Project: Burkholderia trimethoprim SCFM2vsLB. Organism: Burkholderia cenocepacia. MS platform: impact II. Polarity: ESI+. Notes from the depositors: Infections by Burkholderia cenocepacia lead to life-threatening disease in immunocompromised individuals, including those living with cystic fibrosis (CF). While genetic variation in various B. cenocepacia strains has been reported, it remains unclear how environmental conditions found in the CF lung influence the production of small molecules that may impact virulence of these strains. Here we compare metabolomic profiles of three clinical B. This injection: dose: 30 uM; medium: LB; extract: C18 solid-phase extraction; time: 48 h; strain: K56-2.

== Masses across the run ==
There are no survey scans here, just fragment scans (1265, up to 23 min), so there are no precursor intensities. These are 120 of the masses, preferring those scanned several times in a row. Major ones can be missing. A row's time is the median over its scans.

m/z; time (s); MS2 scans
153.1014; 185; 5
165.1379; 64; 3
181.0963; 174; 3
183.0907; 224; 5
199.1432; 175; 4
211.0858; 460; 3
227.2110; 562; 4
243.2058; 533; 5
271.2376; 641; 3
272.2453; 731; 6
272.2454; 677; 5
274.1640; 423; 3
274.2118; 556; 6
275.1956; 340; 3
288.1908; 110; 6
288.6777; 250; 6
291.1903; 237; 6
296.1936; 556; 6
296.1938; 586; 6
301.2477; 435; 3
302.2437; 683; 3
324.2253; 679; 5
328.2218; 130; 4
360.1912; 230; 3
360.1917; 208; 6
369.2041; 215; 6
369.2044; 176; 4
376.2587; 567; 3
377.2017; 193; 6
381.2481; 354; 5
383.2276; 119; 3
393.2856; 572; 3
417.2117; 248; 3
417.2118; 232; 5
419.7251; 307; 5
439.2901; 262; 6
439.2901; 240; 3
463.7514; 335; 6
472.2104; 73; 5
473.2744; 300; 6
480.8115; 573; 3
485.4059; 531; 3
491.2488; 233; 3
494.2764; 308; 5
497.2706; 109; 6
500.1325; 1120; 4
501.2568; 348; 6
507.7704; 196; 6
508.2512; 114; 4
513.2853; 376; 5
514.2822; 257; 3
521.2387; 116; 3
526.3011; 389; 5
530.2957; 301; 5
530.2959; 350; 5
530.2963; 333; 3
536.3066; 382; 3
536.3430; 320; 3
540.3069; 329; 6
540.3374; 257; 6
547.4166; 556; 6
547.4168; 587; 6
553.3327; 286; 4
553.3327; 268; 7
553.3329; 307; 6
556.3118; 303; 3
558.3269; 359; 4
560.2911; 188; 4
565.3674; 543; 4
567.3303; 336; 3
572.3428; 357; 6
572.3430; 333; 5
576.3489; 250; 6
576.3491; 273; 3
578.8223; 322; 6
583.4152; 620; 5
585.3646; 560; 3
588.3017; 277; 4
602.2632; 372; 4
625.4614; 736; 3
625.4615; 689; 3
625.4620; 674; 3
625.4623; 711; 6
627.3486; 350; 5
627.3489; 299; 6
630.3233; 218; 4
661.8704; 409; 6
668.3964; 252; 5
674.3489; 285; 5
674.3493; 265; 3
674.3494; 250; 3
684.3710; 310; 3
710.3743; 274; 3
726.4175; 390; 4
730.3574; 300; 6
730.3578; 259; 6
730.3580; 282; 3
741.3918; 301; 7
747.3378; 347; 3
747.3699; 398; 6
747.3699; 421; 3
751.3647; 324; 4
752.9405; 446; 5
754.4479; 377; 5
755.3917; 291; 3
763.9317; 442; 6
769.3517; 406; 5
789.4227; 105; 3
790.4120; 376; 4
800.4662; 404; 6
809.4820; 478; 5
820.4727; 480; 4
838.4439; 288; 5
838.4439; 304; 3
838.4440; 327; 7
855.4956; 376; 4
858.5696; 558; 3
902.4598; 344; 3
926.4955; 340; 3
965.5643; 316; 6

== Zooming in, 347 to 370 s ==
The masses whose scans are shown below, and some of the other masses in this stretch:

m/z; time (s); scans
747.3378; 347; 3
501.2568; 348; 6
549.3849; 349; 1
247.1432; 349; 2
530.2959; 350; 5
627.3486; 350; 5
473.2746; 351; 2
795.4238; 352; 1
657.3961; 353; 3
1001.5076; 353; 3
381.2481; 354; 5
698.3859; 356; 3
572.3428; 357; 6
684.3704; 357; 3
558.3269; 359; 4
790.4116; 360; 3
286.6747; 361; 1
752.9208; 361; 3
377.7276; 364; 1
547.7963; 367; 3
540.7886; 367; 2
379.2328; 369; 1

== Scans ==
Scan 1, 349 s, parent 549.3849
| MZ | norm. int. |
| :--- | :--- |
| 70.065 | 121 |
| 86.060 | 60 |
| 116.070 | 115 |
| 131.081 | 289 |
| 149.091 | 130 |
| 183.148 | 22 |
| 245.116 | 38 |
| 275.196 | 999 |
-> Ion formula C26H53N4O8+; adduct and structure open. Class: Carboxylic acids and derivatives.
Annotated peaks:
275.196 C13H27N2O4+
149.091 C5H13N2O3+
131.081 C5H11N2O2+
116.070 C5H10NO2+
86.060 C4H8NO+
70.065 C4H8N+

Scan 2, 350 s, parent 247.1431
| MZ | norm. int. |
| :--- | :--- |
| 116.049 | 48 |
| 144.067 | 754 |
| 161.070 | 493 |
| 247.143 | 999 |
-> Ion formula C14H19N2O2+; adduct and structure open.
Annotated peaks:
247.143 C14H19N2O2+ (precursor)
161.070 C9H9N2O+ (loss of C5H10O)
116.049 C8H6N+ (loss of C6H13NO2)

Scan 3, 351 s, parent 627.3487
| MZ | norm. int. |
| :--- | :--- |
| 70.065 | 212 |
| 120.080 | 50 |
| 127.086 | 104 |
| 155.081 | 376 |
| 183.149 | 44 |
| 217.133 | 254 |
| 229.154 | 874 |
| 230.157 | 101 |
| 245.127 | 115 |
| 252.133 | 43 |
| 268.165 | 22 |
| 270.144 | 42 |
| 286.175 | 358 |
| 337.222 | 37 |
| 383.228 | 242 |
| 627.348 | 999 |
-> [M+H]+ of C32H46N6O7; probably Isoleucine, L-prolyl-phenylalanyl-prolylglycyl-prolyl-, CCC(C)C(NC(=O)C1CCCN1C(=O)CNC(=O)C1CCCN1C(=O)C(Cc1ccccc1)NC(=O)C1CCCN1)C(=O)O or a near isomer. Class: Polypeptides.
Annotated peaks:
627.348 C32H47N6O7+ (precursor)
286.175 C13H24N3O4+
270.144 C12H20N3O4+
252.133 C12H18N3O3+
245.127 C14H17N2O2+
229.154 C11H21N2O3+
217.133 C13H17N2O+
183.149 C10H19N2O+
155.081 C7H11N2O2+
127.086 C6H11N2O+
120.080 C8H10N+
70.065 C4H8N+

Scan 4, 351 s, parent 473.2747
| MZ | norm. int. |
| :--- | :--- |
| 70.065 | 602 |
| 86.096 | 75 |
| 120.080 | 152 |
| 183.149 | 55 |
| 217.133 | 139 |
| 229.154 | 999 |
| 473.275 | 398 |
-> Ion formula C25H37N4O5+; adduct and structure open. Class: Polypeptides.
Annotated peaks:
473.275 C25H37N4O5+ (precursor)
229.154 C11H21N2O3+
217.133 C13H17N2O+
183.149 C10H19N2O+
120.080 C8H10N+
86.096 C5H12N+
70.065 C4H8N+

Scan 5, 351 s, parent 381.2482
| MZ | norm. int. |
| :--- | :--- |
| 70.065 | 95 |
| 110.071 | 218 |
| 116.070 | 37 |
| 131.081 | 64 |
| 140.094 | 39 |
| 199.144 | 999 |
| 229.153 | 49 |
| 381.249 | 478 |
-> By mass alone: 70.065 C4H8N+. Ranked ion formulas (unconfirmed): C19H33N4O4+ 0.13.

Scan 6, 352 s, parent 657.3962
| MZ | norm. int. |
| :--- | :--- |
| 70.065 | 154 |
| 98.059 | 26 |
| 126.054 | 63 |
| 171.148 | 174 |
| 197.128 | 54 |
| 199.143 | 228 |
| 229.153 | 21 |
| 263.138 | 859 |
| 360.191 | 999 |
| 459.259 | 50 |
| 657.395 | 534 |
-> [M+H]+ of C34H52N6O7; probably CC(C)C(N)C(=O)NC(C(=O)NC(C(=O)N1CCCC1C(=O)N1CCCC1C(=O)NC(Cc1ccccc1)C(=O)O)C(C)C)C(C)C or a near isomer. Class: Polypeptides.
Annotated peaks:
657.395 C34H53N6O7+ (precursor)
263.138 C14H19N2O3+
199.143 C10H19N2O2+
197.128 C10H17N2O2+
171.148 C9H19N2O+
126.054 C6H8NO2+
70.065 C4H8N+

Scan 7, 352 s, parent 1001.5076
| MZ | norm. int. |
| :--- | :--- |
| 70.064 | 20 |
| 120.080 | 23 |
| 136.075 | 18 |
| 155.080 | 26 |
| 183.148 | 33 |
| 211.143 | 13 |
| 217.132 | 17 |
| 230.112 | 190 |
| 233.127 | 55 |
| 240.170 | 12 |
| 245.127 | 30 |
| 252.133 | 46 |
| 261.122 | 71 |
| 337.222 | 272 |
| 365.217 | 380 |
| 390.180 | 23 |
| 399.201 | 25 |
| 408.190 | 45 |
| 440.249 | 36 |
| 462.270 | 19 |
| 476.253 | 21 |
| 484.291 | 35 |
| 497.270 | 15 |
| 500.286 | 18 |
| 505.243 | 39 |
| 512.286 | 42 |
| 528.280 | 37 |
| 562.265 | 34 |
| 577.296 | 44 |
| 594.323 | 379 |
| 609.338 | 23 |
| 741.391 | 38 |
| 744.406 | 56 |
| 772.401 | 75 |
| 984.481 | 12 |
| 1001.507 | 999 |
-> [M+H]+ of C50H68N10O12; a weak lead is CCC(C)C(NC(=O)C1CCCN1C(=O)CNC(=O)C1CCCN1C(=O)C(Cc1ccccc1)NC(=O)C1CCCN1C(=O)C(N)Cc1ccc(O)cc1)C(=O)N1CCCC1C(=O)NC(CC(N)=O)C(=O)O or something close to it. Class: Carboxylic acids and derivatives.
Candidates for C50H68N10O12 [M+H]+, with the chance of each:
CCC(C)C(NC(=O)C1CCCN1C(=O)CNC(=O)C1CCCN1C(=O)C(Cc1ccccc1)NC(=O)C1CCCN1C(=O)C(N)Cc1ccc(O)cc1)C(=O)N1CCCC1C(=O)NC(CC(N)=O)C(=O)O 0.38
other 0.62
Annotated peaks:
1001.507 C50H69N10O12+ (precursor)
233.127 C13H17N2O2+
217.132 C13H17N2O+
183.148 C10H19N2O+
155.080 C7H11N2O2+
136.075 C8H10NO+
120.080 C8H10N+
70.064 C4H8N+

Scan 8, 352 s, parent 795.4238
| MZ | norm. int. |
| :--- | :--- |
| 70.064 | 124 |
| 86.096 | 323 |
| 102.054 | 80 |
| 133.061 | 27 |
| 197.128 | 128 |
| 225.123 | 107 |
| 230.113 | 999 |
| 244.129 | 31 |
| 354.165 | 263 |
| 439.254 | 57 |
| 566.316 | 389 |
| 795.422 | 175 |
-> Tentative composition C36H59N8O12+.
Annotated peaks:
795.422 C36H59N8O12+ (precursor)
225.123 C11H17N2O3+
197.128 C10H17N2O2+
102.054 C4H8NO2+
86.096 C5H12N+
70.064 C4H8N+

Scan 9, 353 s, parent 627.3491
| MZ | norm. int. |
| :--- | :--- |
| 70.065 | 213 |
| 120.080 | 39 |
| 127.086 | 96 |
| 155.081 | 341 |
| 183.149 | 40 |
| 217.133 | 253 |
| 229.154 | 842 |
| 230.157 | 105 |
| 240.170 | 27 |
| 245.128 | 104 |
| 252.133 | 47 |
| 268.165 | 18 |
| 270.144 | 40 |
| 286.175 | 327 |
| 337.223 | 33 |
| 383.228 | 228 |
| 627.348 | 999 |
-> [M+H]+ of C32H46N6O7; probably Isoleucine, L-prolyl-phenylalanyl-prolylglycyl-prolyl-, CCC(C)C(NC(=O)C1CCCN1C(=O)CNC(=O)C1CCCN1C(=O)C(Cc1ccccc1)NC(=O)C1CCCN1)C(=O)O or a near isomer. Class: Polypeptides.
Annotated peaks:
627.348 C32H47N6O7+ (precursor)
270.144 C12H20N3O4+
252.133 C12H18N3O3+
245.128 C14H17N2O2+
229.154 C11H21N2O3+
217.133 C13H17N2O+
183.149 C10H19N2O+
155.081 C7H11N2O2+
127.086 C6H11N2O+
120.080 C8H10N+
70.065 C4H8N+

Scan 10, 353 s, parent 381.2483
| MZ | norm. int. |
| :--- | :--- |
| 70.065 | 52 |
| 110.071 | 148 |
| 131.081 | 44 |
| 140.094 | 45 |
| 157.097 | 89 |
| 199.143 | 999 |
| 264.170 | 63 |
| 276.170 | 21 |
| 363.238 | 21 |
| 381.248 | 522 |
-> By mass alone: 70.065 C4H8N+. Ranked ion formulas (unconfirmed): C19H33N4O4+ 0.33.

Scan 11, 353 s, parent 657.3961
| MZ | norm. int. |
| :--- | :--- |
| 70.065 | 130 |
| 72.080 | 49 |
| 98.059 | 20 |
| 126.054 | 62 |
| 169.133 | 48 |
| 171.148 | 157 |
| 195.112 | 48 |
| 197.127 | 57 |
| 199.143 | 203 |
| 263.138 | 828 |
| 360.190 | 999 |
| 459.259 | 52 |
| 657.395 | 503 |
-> [M+H]+ of C34H52N6O7; probably CC(C)C(N)C(=O)NC(C(=O)NC(C(=O)N1CCCC1C(=O)N1CCCC1C(=O)NC(Cc1ccccc1)C(=O)O)C(C)C)C(C)C or a near isomer. Class: Polypeptides.
Annotated peaks:
657.395 C34H53N6O7+ (precursor)
263.138 C14H19N2O3+
199.143 C10H19N2O2+
197.127 C10H17N2O2+
195.112 C10H15N2O2+
171.148 C9H19N2O+
169.133 C9H17N2O+
126.054 C6H8NO2+
72.080 C4H10N+
70.065 C4H8N+

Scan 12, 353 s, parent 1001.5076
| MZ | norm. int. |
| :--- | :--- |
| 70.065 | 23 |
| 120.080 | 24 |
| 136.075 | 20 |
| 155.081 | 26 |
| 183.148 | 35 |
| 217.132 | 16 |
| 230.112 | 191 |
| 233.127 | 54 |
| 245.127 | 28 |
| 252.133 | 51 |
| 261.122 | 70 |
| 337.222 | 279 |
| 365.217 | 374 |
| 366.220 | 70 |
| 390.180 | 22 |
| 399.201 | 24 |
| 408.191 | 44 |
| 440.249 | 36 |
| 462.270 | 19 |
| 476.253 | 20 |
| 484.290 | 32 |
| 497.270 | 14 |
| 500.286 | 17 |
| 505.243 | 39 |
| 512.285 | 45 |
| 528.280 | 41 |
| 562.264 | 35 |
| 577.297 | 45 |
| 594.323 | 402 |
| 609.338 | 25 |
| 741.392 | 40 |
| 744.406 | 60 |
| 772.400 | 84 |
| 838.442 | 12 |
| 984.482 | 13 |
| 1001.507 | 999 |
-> [M+H]+ of C50H68N10O12; a weak lead is CCC(C)C(NC(=O)C1CCCN1C(=O)CNC(=O)C1CCCN1C(=O)C(Cc1ccccc1)NC(=O)C1CCCN1C(=O)C(N)Cc1ccc(O)cc1)C(=O)N1CCCC1C(=O)NC(CC(N)=O)C(=O)O or something close to it. Class: Carboxylic acids and derivatives.
Candidates for C50H68N10O12 [M+H]+, with the chance of each:
CCC(C)C(NC(=O)C1CCCN1C(=O)CNC(=O)C1CCCN1C(=O)C(Cc1ccccc1)NC(=O)C1CCCN1C(=O)C(N)Cc1ccc(O)cc1)C(=O)N1CCCC1C(=O)NC(CC(N)=O)C(=O)O 0.38
other 0.62
Annotated peaks:
1001.507 C50H69N10O12+ (precursor)
183.148 C10H19N2O+
155.081 C7H11N2O2+
136.075 C8H10NO+
120.080 C8H10N+
70.065 C4H8N+

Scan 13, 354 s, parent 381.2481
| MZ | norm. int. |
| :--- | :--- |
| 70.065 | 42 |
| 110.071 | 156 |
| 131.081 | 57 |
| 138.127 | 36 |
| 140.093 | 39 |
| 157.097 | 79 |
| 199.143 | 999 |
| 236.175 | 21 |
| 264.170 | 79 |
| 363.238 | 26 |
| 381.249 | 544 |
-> Ranked ion formulas (unconfirmed): C19H33N4O4+ 0.35.

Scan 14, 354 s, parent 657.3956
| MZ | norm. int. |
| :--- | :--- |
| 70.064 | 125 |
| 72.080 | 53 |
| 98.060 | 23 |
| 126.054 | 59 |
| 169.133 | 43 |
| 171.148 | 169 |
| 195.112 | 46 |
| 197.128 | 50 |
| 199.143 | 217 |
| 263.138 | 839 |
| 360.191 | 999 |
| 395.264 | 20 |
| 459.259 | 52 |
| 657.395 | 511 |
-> [M+H]+ of C34H52N6O7; probably CC(C)C(N)C(=O)NC(C(=O)NC(C(=O)N1CCCC1C(=O)N1CCCC1C(=O)NC(Cc1ccccc1)C(=O)O)C(C)C)C(C)C or a near isomer. Class: Polypeptides.
Annotated peaks:
657.395 C34H53N6O7+ (precursor)
263.138 C14H19N2O3+
199.143 C10H19N2O2+
197.128 C10H17N2O2+
195.112 C10H15N2O2+
171.148 C9H19N2O+
169.133 C9H17N2O+
126.054 C6H8NO2+
72.080 C4H10N+
70.064 C4H8N+

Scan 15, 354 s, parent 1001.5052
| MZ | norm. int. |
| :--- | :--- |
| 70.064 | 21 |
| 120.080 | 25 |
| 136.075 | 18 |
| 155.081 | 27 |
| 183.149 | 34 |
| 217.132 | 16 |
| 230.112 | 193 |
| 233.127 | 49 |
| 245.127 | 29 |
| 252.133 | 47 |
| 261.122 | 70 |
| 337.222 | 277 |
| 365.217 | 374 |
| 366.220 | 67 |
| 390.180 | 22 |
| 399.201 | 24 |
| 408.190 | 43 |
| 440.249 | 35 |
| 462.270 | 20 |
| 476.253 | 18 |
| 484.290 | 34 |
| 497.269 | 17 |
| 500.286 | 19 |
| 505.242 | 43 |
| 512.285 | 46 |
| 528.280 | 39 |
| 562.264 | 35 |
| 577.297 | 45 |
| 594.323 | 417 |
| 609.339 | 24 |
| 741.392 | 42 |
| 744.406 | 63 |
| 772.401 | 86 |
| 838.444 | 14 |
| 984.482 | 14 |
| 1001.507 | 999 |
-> [M+H]+ of C50H68N10O12; a weak lead is CCC(C)C(NC(=O)C1CCCN1C(=O)CNC(=O)C1CCCN1C(=O)C(Cc1ccccc1)NC(=O)C1CCCN1C(=O)C(N)Cc1ccc(O)cc1)C(=O)N1CCCC1C(=O)NC(CC(N)=O)C(=O)O or something close to it. Class: Carboxylic acids and derivatives.
Candidates for C50H68N10O12 [M+H]+, with the chance of each:
CCC(C)C(NC(=O)C1CCCN1C(=O)CNC(=O)C1CCCN1C(=O)C(Cc1ccccc1)NC(=O)C1CCCN1C(=O)C(N)Cc1ccc(O)cc1)C(=O)N1CCCC1C(=O)NC(CC(N)=O)C(=O)O 0.38
other 0.62
Annotated peaks:
1001.507 C50H69N10O12+ (precursor)
183.149 C10H19N2O+
155.081 C7H11N2O2+
136.075 C8H10NO+
120.080 C8H10N+
70.064 C4H8N+

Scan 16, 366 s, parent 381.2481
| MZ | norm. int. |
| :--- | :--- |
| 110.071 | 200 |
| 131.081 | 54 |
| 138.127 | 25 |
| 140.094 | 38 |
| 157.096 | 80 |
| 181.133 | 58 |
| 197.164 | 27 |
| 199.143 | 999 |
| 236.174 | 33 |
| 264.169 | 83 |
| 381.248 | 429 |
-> Ranked ion formulas (unconfirmed): C19H33N4O4+ 0.10.

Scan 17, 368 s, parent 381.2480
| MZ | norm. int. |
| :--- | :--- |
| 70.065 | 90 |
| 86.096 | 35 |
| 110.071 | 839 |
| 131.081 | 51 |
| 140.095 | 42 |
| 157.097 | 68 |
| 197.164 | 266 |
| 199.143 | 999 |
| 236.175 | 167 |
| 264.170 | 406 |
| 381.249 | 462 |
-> By mass alone: 70.065 C4H8N+. Ranked ion formulas (unconfirmed): C19H33N4O4+ 0.10.

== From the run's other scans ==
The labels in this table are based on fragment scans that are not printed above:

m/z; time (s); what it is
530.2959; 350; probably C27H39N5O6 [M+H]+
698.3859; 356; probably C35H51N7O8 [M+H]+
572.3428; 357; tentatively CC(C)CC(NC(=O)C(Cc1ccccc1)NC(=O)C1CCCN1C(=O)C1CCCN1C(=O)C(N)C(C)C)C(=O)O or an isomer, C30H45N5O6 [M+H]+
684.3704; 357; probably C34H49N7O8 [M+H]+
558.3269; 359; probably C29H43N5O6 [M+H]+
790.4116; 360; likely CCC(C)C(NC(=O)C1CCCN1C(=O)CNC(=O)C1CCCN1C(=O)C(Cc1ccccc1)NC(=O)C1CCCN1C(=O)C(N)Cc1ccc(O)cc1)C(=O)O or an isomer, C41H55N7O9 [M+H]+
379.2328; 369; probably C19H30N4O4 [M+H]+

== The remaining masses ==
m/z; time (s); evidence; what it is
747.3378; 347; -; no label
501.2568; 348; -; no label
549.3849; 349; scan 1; C26H53N4O8+
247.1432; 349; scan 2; C14H19N2O2+
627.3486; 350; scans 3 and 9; likely Isoleucine, L-prolyl-phenylalanyl-prolylglycyl-prolyl- or an isomer, C32H46N6O7 [M+H]+
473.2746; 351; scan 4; C25H37N4O5+
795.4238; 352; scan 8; tentatively C36H59N8O12+
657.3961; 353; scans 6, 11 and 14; likely CC(C)C(N)C(=O)NC(C(=O)NC(C(=O)N1CCCC1C(=O)N1CCCC1C(=O)NC(Cc1ccccc1)C(=O)O)C(C)C)C(C)C or an isomer, C34H52N6O7 [M+H]+
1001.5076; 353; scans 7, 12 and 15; tentatively CCC(C)C(NC(=O)C1CCCN1C(=O)CNC(=O)C1CCCN1C(=O)C(Cc1ccccc1)NC(=O)C1CCCN1C(=O)C(N)Cc1ccc(O)cc1)C(=O)N1CCCC1C(=O)NC(CC(N)=O)C(=O)O or an isomer, C50H68N10O12 [M+H]+
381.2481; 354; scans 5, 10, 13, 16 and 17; no label
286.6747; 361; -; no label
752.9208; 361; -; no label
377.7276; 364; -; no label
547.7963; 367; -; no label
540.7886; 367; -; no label